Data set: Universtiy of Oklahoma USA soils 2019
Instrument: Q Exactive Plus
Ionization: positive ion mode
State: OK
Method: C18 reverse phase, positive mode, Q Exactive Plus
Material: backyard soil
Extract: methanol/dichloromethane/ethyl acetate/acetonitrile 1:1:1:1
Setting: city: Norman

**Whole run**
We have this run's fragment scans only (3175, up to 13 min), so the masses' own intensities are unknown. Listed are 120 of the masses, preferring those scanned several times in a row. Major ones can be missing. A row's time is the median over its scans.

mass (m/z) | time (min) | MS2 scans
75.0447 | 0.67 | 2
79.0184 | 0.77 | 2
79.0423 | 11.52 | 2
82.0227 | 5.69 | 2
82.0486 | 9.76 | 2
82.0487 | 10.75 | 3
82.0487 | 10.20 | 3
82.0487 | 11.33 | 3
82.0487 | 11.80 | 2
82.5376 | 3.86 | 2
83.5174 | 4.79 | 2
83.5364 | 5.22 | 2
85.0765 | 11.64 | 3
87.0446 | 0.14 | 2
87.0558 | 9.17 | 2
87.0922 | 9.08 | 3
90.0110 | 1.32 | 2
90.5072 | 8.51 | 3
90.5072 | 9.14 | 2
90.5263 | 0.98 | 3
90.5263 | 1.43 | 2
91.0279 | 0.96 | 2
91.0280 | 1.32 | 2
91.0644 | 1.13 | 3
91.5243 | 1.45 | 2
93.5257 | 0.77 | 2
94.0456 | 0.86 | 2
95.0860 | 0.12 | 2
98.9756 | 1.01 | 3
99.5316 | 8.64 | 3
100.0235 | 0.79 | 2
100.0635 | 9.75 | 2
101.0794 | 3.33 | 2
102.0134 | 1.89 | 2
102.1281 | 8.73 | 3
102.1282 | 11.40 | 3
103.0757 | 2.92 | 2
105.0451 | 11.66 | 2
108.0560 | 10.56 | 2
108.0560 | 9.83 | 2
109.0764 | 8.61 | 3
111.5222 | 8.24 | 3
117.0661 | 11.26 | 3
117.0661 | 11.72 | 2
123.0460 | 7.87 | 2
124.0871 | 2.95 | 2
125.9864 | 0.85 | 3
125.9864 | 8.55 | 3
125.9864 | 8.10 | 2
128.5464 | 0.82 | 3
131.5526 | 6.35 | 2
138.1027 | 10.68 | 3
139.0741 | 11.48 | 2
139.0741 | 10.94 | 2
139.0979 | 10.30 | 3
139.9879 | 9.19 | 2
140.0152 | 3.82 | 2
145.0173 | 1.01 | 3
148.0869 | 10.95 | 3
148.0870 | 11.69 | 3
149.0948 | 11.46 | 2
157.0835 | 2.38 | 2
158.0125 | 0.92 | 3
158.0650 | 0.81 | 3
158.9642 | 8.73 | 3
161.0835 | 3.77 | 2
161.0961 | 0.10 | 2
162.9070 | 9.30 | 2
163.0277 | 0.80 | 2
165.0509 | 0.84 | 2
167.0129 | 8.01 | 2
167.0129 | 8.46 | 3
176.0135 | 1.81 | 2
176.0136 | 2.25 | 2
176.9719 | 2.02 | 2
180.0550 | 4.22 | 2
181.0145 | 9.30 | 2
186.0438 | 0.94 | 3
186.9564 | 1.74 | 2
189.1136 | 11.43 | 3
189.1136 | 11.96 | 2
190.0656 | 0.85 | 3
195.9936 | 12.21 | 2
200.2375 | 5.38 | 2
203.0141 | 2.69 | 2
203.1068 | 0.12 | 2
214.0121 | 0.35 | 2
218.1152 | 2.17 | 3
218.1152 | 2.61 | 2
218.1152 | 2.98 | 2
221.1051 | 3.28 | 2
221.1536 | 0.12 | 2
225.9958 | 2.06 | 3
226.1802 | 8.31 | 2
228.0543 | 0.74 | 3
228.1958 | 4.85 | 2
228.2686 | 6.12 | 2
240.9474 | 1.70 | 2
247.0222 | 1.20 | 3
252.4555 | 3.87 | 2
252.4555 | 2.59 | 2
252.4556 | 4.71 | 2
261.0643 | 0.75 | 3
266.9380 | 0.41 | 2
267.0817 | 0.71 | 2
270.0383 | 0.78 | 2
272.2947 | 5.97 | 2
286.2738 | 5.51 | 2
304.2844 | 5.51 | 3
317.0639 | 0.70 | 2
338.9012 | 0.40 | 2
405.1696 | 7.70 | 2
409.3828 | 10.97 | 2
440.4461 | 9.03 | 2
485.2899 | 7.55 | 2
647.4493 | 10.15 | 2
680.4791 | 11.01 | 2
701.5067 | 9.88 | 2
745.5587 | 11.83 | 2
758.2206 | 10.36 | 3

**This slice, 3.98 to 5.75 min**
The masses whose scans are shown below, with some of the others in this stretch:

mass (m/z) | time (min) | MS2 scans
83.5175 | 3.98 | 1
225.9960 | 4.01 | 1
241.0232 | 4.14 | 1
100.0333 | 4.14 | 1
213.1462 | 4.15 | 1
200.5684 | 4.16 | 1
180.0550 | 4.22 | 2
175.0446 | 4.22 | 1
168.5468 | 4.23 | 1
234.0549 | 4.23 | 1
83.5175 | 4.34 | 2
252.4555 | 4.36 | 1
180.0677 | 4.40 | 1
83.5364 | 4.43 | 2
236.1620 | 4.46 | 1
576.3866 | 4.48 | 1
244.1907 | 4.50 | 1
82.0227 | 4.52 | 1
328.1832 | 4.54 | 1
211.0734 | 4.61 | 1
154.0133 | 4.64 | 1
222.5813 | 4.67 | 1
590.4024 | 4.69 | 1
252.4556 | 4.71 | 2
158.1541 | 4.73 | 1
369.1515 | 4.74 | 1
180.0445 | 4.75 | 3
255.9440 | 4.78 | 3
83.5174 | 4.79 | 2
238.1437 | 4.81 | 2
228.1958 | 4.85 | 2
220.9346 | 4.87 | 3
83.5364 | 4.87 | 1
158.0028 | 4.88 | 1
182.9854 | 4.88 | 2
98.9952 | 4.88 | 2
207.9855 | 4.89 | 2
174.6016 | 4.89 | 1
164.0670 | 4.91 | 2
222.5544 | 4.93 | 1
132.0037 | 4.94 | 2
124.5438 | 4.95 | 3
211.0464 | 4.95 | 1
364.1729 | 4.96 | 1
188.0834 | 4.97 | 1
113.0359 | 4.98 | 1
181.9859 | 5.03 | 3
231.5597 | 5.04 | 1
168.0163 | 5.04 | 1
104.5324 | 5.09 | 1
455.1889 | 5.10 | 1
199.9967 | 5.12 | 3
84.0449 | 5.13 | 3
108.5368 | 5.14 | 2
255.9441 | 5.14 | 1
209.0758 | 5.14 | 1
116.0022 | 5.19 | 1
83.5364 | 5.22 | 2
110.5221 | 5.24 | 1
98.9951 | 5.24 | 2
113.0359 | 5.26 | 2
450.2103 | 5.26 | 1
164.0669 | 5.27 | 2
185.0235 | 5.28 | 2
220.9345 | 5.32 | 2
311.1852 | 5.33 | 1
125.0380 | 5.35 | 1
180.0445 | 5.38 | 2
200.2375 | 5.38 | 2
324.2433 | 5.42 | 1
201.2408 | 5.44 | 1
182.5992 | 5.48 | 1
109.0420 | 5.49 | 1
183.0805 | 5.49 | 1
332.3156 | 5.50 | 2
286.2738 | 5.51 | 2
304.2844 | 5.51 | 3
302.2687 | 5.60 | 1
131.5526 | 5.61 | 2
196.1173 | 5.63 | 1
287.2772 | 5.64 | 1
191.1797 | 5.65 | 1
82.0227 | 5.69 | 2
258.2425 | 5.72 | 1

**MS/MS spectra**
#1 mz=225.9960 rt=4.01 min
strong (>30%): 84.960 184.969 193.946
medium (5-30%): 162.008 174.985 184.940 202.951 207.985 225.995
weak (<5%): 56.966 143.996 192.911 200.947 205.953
Likely inorganic or metal-containing ion. (p = 0.80)

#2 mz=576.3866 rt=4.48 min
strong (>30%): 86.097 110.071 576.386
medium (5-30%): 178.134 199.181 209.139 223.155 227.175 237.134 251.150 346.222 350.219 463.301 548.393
Likely formula C29H49N7O5 ([M+H]+, ion C29H50N7O5+). (p = 0.96). Class: Carboxylic acids and derivatives.
Fragment ions:
  576.386 = precursor
  548.393 = C28H50N7O4+ (CO lost)
  463.301 = C23H39N6O4+
  350.219 = C17H28N5O3+
  251.150 = C12H19N4O2+
  237.134 = C11H17N4O2+
  227.175 = C12H23N2O2+
  199.181 = C11H23N2O+
  178.134 = C10H16N3+
  110.071 = C5H8N3+
  86.097 = C5H12N+

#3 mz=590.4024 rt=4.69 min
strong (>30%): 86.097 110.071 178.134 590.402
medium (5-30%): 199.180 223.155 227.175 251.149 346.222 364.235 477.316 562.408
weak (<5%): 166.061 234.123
Likely formula C30H51N7O5 ([M+H]+, ion C30H52N7O5+). (p = 0.87).
Fragment ions:
  590.402 = precursor
  562.408 = C29H52N7O4+ (CO lost)
  364.235 = C18H30N5O3+
  199.180 = C11H23N2O+
  178.134 = C10H16N3+
  166.061 = C7H8N3O2+
  110.071 = C5H8N3+
  86.097 = C5H12N+

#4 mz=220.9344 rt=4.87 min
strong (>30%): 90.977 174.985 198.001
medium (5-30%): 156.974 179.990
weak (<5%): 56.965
Likely inorganic or metal-containing ion. (p = 0.80)

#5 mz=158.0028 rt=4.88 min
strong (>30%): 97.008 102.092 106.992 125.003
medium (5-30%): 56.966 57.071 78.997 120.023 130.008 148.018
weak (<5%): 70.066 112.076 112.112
Neutral losses: CO to 130.008. Formula: undetermined. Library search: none.

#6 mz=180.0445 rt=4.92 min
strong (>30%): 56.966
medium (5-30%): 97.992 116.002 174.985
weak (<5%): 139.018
Reads as calcium adduct ion (CaC6H10N3O+). (p = 0.59)

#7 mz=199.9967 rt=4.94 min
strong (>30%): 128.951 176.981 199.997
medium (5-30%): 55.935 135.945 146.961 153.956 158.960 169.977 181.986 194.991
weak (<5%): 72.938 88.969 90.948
Likely inorganic or metal-containing ion. (p = 0.80)

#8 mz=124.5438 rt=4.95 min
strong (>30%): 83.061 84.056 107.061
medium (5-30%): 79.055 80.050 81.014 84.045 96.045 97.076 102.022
Formula: undetermined. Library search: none.

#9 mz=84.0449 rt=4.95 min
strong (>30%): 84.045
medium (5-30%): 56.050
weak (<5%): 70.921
The ion is C4H6NO+. This scan alone may not settle the call. (p = 0.98).
Fragment ions:
  84.045 = precursor
  56.050 = C3H6N+ (CO lost)

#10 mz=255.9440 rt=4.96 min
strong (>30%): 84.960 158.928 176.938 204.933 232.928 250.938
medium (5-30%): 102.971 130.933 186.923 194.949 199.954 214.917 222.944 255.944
Likely inorganic or metal-containing ion. (p = 0.80)

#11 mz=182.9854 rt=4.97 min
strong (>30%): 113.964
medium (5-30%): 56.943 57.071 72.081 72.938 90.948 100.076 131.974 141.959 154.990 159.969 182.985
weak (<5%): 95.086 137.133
Reads as iron adduct ion (FeC5H7N2O2+). (p = 0.82)

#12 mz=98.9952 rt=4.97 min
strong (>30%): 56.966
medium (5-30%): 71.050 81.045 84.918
Likely inorganic or metal-containing ion. This scan alone may not settle the call. (p = 0.74)

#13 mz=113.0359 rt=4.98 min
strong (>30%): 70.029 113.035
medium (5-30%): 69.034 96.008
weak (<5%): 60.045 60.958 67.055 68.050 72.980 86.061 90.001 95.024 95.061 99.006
[M+H]+ of C4H4N2O2; best candidate, uncertain: Uracil, O=c1cc[nH]c(=O)[nH]1. (p = 0.52).
Fragment ions:
  113.035 = precursor
  96.008 = C4H2NO2+ (NH3 lost)
  95.024 = C4H3N2O+ (H2O lost)
  70.029 = C3H4NO+ (HNCO lost)
Ranked candidates for C4H4N2O2 [M+H]+:
  Uracil, O=c1cc[nH]c(=O)[nH]1, p=0.52
  not listed, p=0.48

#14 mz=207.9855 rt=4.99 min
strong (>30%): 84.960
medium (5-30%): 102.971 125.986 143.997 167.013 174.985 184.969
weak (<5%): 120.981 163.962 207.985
Likely inorganic or metal-containing ion. (p = 0.80)

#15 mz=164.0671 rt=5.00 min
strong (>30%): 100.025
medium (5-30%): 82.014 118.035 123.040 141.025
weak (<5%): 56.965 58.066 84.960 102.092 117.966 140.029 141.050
Reads as magnesium adduct ion (MgC6H10N3O+). (p = 0.56)

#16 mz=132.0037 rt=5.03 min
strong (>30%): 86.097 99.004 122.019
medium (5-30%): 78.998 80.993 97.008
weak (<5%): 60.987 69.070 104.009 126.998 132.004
Reads as magnesium adduct ion (MgC4H5O2Na+). (p = 0.94)

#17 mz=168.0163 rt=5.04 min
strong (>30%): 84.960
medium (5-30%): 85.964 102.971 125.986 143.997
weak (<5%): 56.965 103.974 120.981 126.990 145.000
Likely inorganic or metal-containing ion. (p = 0.80)

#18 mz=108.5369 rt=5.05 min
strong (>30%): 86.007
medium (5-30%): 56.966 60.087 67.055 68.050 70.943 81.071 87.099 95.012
Formula: undetermined. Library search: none.

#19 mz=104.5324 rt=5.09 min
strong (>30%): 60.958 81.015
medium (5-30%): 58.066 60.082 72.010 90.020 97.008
Formula: undetermined. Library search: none.

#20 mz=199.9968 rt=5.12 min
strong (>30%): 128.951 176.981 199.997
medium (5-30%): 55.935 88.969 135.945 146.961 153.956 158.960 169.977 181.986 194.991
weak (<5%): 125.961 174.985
Likely inorganic or metal-containing ion. (p = 0.80)

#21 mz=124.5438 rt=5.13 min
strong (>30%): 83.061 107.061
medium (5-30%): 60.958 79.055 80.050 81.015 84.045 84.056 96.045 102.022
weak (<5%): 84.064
Formula: undetermined. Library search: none.

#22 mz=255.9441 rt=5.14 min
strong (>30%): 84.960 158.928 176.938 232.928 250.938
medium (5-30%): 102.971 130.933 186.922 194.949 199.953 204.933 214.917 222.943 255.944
Likely inorganic or metal-containing ion. (p = 0.80)

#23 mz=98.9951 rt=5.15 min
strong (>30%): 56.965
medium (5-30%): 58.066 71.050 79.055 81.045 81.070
Likely inorganic or metal-containing ion. This scan alone may not settle the call. (p = 0.78)

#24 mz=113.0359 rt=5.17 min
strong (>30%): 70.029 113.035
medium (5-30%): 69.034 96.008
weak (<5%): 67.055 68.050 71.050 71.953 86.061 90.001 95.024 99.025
[M+H]+ of C4H4N2O2; best candidate, uncertain: Uracil, O=c1cc[nH]c(=O)[nH]1. (p = 0.52).
Fragment ions:
  113.035 = precursor
  96.008 = C4H2NO2+ (NH3 lost)
  95.024 = C4H3N2O+ (H2O lost)
  70.029 = C3H4NO+ (HNCO lost)
Ranked candidates for C4H4N2O2 [M+H]+:
  Uracil, O=c1cc[nH]c(=O)[nH]1, p=0.52
  not listed, p=0.48

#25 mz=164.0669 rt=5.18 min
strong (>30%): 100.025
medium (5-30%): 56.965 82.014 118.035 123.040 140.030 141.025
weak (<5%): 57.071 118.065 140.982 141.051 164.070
Reads as magnesium adduct ion (MgC6H10N3O+). (p = 0.56)

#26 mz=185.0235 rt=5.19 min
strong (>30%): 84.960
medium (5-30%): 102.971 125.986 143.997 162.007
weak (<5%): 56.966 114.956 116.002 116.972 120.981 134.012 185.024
Reads as calcium adduct ion (CaC5H9N2O3+). (p = 0.93)

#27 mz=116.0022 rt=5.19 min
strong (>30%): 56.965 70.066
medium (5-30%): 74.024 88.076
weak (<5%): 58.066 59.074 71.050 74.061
Formula: undetermined. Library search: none.

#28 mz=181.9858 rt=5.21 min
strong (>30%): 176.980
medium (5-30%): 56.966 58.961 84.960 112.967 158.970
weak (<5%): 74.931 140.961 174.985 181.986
Likely inorganic or metal-containing ion. (p = 0.80)

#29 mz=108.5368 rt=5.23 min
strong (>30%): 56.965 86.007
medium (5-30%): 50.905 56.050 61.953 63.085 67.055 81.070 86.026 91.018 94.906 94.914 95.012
Formula: undetermined. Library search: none.

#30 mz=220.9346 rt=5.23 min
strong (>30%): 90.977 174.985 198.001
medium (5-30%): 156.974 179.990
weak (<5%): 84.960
Likely inorganic or metal-containing ion. (p = 0.80)

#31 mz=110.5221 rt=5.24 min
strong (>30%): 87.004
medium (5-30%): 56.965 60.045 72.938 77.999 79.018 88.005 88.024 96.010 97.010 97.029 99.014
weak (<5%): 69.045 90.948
Formula: undetermined. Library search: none.

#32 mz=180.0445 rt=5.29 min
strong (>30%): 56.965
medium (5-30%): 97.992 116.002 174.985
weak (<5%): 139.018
Reads as calcium adduct ion (CaC6H10N3O+). (p = 0.59)

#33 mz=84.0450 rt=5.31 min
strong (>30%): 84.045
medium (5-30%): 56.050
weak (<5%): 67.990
Likely formula C4H5NO ([M+H]+, ion C4H6NO+). This scan alone may not settle the call. (p = 0.80).
Fragment ions:
  84.045 = precursor
  56.050 = C3H6N+ (CO lost)

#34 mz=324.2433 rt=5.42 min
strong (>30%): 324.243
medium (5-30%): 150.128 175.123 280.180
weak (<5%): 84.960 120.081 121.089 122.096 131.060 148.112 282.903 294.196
The ion is C21H30N3+. (p = 0.91).
Fragment ions:
  324.243 = precursor
  294.196 = C19H24N3+ (C2H6 lost)
  280.180 = C18H22N3+ (C3H8 lost)
  175.123 = C11H15N2+
  150.128 = C10H16N+
  131.060 = C8H7N2+
  122.096 = C8H12N+

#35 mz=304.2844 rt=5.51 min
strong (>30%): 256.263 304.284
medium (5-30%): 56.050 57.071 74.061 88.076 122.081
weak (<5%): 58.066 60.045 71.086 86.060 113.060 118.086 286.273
The ion is C17H38NO3+. (p = 0.98). Class: Organonitrogen compounds.
Fragment ions:
  304.284 = precursor
  286.273 = C17H36NO2+ (H2O lost)
  256.263 = C16H34NO+ (CH4O2 lost)
  122.081 = C4H12NO3+
  118.086 = C5H12NO2+
  113.060 = C6H9O2+
  88.076 = C4H10NO+
  86.060 = C4H8NO+
  74.061 = C3H8NO+
  71.086 = C5H11+
  60.045 = C2H6NO+
  58.066 = C3H8N+
  57.071 = C4H9+
  56.050 = C3H6N+

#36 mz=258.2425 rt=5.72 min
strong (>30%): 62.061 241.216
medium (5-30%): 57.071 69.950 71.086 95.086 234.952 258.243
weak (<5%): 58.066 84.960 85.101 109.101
N-acylethanolamine; NAE 13:0; C15H31NO2; [M+H]+.
Fragment ions:
  258.243 = precursor
  241.216 = C15H29O2+ (NH3 lost)
  95.086 = C7H11+
  71.086 = C5H11+
  62.061 = C2H8NO+
  57.071 = C4H9+

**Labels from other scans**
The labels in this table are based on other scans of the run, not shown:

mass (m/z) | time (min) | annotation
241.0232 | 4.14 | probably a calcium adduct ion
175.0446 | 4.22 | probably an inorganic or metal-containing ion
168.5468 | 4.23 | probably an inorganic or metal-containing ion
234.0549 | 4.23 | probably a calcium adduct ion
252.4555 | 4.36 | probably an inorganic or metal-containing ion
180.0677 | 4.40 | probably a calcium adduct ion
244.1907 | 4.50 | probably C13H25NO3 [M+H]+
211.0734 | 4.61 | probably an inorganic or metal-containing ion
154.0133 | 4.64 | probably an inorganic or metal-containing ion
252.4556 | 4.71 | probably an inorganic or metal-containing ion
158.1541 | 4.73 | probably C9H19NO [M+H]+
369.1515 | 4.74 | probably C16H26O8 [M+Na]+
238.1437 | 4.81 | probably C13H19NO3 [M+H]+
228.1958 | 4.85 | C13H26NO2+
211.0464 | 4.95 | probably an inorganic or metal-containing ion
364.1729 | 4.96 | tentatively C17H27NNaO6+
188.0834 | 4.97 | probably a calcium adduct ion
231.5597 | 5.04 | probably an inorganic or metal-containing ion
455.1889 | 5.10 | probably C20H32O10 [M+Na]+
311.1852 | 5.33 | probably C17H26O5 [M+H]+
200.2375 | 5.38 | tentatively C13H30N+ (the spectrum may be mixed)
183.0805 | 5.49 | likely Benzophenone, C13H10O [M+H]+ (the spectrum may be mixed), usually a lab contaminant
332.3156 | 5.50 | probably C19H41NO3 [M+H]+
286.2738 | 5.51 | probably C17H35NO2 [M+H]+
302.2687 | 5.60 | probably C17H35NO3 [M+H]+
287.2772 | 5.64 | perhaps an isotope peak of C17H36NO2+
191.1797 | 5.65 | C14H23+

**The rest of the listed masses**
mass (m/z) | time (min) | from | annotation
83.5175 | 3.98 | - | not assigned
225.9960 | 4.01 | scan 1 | probably an inorganic or metal-containing ion
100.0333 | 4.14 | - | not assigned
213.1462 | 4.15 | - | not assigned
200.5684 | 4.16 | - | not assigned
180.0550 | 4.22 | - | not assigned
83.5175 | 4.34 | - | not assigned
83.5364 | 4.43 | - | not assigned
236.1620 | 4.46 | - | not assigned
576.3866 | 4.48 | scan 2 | probably C29H49N7O5 [M+H]+
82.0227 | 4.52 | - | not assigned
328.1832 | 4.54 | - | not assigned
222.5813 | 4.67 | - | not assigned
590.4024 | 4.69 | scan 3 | probably C30H51N7O5 [M+H]+
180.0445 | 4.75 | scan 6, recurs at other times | probably a calcium adduct ion (perhaps background, or a peak's tail)
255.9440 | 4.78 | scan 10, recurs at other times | probably an inorganic or metal-containing ion (perhaps background, or a peak's tail)
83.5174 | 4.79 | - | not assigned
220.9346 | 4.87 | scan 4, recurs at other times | probably an inorganic or metal-containing ion (perhaps background, or a peak's tail)
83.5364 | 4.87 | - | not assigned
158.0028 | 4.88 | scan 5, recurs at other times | not assigned (perhaps background, or a peak's tail)
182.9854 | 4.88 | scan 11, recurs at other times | probably an iron adduct ion (perhaps background, or a peak's tail)
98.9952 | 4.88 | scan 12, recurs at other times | probably an inorganic or metal-containing ion (perhaps background, or a peak's tail)
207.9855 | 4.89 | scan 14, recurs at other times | probably an inorganic or metal-containing ion (perhaps background, or a peak's tail)
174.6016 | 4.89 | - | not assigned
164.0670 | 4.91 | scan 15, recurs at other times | probably a magnesium adduct ion (perhaps background, or a peak's tail)
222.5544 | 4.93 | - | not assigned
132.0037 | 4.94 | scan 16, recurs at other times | probably a magnesium adduct ion (perhaps background, or a peak's tail)
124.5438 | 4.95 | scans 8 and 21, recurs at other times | not assigned (perhaps background, or a peak's tail)
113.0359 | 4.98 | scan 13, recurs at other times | tentatively Uracil, C4H4N2O2 [M+H]+ (perhaps background, or a peak's tail)
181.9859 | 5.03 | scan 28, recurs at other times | probably an inorganic or metal-containing ion (perhaps background, or a peak's tail)
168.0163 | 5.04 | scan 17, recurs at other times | probably an inorganic or metal-containing ion (perhaps background, or a peak's tail)
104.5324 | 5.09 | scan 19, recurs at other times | not assigned (perhaps background, or a peak's tail)
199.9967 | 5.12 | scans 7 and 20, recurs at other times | probably an inorganic or metal-containing ion (perhaps background, or a peak's tail)
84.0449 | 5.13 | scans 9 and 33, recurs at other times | probably C4H5NO [M+H]+ (perhaps background, or a peak's tail)
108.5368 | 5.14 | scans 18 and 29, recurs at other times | not assigned (perhaps background, or a peak's tail)
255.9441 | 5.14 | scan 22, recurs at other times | probably an inorganic or metal-containing ion (perhaps background, or a peak's tail)
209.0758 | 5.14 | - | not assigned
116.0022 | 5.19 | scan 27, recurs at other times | not assigned (perhaps background, or a peak's tail)
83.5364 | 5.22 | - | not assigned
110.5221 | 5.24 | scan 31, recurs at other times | not assigned (perhaps background, or a peak's tail)
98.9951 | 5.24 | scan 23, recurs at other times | probably an inorganic or metal-containing ion (perhaps background, or a peak's tail)
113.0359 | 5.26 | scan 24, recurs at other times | tentatively Uracil, C4H4N2O2 [M+H]+ (perhaps background, or a peak's tail)
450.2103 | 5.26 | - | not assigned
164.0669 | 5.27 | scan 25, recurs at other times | probably a magnesium adduct ion (perhaps background, or a peak's tail)
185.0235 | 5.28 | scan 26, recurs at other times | probably a calcium adduct ion (perhaps background, or a peak's tail)
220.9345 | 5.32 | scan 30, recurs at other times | probably an inorganic or metal-containing ion (perhaps background, or a peak's tail)
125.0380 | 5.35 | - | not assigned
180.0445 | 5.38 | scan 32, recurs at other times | probably a calcium adduct ion (perhaps background, or a peak's tail)
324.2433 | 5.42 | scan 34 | C21H30N3+
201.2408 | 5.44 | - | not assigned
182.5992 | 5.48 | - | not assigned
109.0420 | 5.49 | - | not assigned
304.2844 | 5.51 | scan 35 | C17H38NO3+
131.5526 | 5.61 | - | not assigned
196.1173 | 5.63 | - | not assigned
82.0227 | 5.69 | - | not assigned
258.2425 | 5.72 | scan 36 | NAE 13:0, C15H31NO2 [M+H]+